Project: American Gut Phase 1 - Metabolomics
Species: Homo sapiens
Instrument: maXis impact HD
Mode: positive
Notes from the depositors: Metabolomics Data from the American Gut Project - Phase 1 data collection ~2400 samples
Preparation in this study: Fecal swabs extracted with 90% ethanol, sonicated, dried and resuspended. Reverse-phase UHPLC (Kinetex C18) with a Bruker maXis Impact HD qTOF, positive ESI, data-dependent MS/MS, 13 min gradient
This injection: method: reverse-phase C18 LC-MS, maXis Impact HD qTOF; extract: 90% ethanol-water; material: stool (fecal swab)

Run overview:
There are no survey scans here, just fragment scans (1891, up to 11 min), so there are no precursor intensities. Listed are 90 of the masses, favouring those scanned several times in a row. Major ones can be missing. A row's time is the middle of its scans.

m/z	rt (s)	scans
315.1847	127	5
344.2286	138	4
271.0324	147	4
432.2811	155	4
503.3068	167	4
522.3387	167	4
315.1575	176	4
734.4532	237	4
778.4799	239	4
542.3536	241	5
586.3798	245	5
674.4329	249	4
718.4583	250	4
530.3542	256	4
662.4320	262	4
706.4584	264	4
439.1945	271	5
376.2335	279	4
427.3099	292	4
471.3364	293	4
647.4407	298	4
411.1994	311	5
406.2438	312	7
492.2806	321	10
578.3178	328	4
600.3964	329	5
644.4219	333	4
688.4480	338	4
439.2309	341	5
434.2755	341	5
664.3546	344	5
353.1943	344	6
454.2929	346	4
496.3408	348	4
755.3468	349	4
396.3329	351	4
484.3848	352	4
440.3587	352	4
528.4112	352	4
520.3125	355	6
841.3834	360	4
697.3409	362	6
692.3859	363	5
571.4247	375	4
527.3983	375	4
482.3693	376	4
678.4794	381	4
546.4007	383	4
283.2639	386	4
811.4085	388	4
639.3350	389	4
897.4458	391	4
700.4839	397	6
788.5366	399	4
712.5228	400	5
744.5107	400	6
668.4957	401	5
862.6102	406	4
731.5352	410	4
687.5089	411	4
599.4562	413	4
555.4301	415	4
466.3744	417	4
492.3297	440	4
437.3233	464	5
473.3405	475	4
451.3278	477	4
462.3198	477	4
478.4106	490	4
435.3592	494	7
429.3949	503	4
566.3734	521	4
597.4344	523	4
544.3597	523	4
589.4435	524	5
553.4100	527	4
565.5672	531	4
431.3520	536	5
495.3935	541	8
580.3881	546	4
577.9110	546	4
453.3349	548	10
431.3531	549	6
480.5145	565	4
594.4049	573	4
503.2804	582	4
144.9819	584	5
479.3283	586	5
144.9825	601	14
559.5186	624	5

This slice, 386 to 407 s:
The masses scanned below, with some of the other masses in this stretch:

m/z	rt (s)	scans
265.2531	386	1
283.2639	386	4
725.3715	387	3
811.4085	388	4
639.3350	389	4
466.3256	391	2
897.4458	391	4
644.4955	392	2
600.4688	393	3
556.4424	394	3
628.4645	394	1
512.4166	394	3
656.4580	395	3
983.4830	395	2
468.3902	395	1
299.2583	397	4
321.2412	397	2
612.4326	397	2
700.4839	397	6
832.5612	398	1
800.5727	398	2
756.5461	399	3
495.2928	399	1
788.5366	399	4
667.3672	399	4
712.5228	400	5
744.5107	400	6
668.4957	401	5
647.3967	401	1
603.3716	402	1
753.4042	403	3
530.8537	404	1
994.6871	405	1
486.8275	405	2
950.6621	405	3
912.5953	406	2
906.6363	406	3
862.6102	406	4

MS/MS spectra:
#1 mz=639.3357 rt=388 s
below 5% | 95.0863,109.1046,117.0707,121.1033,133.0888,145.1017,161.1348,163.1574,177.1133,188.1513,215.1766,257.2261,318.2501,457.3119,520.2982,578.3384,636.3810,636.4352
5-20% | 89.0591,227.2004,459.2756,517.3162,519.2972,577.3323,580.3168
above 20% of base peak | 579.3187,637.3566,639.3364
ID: Ion formula probably C31H52NaO12+. This scan alone may not settle the call.

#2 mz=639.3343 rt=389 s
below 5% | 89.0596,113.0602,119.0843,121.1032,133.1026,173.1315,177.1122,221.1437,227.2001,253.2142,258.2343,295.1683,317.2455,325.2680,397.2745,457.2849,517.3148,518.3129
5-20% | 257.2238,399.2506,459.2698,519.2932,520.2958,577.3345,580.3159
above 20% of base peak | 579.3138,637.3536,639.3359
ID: Mass differences fit C2H4O2 to 579.3138, C6H12O6 to 459.2698. Ion formula probably C31H52NaO12+. This scan alone may not settle the call.

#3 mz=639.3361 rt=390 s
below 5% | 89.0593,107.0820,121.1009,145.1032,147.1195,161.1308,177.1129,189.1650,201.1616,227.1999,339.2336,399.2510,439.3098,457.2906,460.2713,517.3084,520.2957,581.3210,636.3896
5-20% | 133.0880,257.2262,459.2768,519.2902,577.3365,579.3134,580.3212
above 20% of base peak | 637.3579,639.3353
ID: Mass differences fit C2H4O2 to 579.3134. Ion formula probably C31H52NaO12+. This scan alone may not settle the call.

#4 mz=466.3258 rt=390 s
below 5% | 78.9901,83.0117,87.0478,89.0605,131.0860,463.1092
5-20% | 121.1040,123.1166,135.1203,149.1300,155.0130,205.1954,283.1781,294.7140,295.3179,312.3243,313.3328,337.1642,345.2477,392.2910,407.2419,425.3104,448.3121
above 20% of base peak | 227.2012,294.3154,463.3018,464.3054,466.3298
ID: Ion formula probably C23H49NO6P+. This scan alone may not settle the call.

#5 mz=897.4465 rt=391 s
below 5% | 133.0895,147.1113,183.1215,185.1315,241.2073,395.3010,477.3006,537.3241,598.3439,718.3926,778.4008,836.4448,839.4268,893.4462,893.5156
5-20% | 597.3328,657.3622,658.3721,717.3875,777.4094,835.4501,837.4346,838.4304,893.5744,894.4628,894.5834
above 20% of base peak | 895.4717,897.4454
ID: Ion formula probably C43H70NaO18+. This scan alone may not settle the call.

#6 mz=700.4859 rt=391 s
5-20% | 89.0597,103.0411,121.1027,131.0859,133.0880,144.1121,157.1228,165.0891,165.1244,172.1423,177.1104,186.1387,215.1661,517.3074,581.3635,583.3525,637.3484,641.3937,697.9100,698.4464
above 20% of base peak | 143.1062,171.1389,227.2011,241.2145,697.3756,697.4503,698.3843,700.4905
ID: Small ions: 157.1228 C9H17O2+, 131.0859 C10H11+, 89.0597 C4H9O2+. Possible markers: 89.0597 (polyethylene glycol unit).

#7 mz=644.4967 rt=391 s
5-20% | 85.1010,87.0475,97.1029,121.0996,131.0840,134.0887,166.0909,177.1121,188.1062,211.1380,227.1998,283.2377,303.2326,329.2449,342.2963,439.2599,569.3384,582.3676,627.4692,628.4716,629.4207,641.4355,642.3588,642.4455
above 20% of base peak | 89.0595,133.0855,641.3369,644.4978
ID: Mass differences fit NH3 to 627.4692. Likely formula C32H66O11 ([M+NH4]+, ion C32H70NO11+).

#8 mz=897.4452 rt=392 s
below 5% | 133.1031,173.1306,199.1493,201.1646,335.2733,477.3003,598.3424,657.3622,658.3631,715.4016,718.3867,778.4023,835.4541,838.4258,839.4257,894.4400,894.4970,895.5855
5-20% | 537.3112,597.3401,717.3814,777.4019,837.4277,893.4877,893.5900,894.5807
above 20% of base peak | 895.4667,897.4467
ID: Mass differences fit C6H12O6 to 717.3814. Ion formula probably C43H70NaO18+. This scan alone may not settle the call.

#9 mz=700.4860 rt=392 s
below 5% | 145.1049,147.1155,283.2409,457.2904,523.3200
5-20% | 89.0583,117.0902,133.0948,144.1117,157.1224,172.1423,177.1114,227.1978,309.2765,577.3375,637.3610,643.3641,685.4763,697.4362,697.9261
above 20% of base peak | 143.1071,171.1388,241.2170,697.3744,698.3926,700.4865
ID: Fragment formulas: 241.2170 C15H29O2+, 157.1224 C9H17O2+, 143.1071 C8H15O2+, 117.0902 C6H13O2+. Ion formula probably C34H70NO13+.

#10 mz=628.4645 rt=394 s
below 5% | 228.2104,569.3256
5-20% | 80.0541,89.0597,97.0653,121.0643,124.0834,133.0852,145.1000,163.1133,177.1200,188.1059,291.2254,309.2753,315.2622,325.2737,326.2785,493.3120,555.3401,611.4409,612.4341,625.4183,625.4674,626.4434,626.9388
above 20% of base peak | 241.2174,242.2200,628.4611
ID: Ion formula C31H66NO11+; adduct and structure open. This scan alone may not settle the call.

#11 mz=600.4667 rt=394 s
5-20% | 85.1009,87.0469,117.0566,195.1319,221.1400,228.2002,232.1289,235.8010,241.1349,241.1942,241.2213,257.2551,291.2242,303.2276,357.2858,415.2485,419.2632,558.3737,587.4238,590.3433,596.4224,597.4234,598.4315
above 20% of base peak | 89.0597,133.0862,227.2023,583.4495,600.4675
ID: Ion formula C30H66NO10+; adduct and structure open.

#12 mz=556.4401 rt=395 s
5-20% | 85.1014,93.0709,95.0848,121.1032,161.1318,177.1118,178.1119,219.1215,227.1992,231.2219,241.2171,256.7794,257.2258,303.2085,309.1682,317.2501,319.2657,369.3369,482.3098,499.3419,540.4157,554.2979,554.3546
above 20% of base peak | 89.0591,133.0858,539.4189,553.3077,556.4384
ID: Likely formula C28H58O9 ([M+NH4]+, ion C28H62NO9+).

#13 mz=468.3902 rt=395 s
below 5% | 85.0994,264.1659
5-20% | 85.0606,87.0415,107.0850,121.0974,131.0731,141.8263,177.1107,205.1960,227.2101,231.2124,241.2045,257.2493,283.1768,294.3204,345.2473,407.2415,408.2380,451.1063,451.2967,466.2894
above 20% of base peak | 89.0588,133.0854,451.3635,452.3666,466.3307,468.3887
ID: Mass differences fit NH3 to 451.3635. Likely formula C24H50O7 ([M+NH4]+, ion C24H54NO7+). This scan alone may not settle the call.
Ranked candidates for C24H50O7 [M+NH4]+: Hexaethylene glycol monododecyl ether, CCCCCCCCCCCCOCCOCCOCCOCCOCCOCCO: 0.24; none of these: 0.76

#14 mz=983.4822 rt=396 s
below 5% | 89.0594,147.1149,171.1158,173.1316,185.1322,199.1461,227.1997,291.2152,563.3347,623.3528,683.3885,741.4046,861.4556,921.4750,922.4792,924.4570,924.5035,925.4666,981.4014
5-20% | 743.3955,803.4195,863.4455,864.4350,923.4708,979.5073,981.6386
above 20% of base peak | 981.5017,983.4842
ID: Mass differences fit C6H12O6 to 803.4195. Ion formula C47H76NaO20+; adduct and structure open. This scan alone may not settle the call.

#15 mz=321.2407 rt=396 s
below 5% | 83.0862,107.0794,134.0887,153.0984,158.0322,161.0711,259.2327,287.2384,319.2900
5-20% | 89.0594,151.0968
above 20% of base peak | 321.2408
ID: Ion formula probably C18H34NaO3+. This scan alone may not settle the call.

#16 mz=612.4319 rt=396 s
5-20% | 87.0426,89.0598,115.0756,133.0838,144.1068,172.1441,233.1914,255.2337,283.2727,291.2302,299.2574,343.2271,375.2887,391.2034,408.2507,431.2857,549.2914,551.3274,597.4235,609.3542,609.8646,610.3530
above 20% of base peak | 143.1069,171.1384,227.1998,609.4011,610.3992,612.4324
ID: Small ions: 171.1384 C10H19O2+, 143.1069 C8H15O2+, 115.0756 C6H11O2+, 89.0598 C4H9O2+. Possible markers: 89.0598 (polyethylene glycol unit).

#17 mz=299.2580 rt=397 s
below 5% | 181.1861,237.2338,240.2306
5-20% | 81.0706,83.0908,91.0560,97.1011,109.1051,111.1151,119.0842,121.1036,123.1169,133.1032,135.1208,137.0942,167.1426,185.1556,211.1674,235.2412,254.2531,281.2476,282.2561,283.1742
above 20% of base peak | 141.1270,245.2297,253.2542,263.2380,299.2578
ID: Mass differences fit H2O to 281.2476, CH2O2 + H2O to 235.2412. Ion formula C18H35O3+; adduct and structure open.

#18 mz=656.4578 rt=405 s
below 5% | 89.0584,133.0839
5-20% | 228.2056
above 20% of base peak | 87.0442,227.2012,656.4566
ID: [M+NH4]+ of C32H62O12; a weak lead is CCCCCCCCCCCC(=O)OCCOCCOCCOCCOCCOCCOCCOCCOCCOC(C)=O or something close to it. Likely class: Fatty Acyls.

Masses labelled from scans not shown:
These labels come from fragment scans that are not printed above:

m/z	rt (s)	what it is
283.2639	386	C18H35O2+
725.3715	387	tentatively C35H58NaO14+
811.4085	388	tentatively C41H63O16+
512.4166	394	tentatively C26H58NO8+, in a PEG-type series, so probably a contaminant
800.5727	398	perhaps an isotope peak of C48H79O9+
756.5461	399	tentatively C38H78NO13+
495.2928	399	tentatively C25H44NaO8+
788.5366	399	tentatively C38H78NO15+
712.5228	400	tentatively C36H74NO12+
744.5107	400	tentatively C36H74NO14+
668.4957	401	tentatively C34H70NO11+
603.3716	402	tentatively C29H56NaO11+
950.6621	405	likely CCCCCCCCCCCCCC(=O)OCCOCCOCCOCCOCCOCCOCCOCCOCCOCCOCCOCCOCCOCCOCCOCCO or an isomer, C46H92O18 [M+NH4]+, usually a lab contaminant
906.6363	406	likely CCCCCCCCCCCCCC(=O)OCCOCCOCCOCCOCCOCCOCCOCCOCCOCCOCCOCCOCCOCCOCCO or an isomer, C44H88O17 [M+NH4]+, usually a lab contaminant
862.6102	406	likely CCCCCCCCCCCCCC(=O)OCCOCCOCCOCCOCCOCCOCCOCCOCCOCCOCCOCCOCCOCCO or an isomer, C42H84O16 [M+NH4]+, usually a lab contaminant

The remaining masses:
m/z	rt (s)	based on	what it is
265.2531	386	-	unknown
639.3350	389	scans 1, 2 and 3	tentatively C31H52NaO12+
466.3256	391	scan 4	tentatively C23H49NO6P+
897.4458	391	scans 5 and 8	tentatively C43H70NaO18+
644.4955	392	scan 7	probably C32H66O11 [M+NH4]+, in a PEG-type series, so probably a contaminant
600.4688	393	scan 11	probably C30H66NO10+, in a PEG-type series, so probably a contaminant
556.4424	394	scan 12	probably C28H58O9 [M+NH4]+, in a PEG-type series, so probably a contaminant
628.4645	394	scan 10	probably C31H66NO11+
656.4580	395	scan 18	tentatively CCCCCCCCCCCC(=O)OCCOCCOCCOCCOCCOCCOCCOCCOCCOC(C)=O or an isomer, C32H62O12 [M+NH4]+, usually a lab contaminant
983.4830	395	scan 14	probably C47H76NaO20+
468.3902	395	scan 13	probably C24H50O7 [M+NH4]+, in a PEG-type series, so probably a contaminant
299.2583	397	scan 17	probably C18H35O3+
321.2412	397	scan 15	tentatively C18H34NaO3+
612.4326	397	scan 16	unknown
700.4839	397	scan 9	tentatively C34H70NO13+
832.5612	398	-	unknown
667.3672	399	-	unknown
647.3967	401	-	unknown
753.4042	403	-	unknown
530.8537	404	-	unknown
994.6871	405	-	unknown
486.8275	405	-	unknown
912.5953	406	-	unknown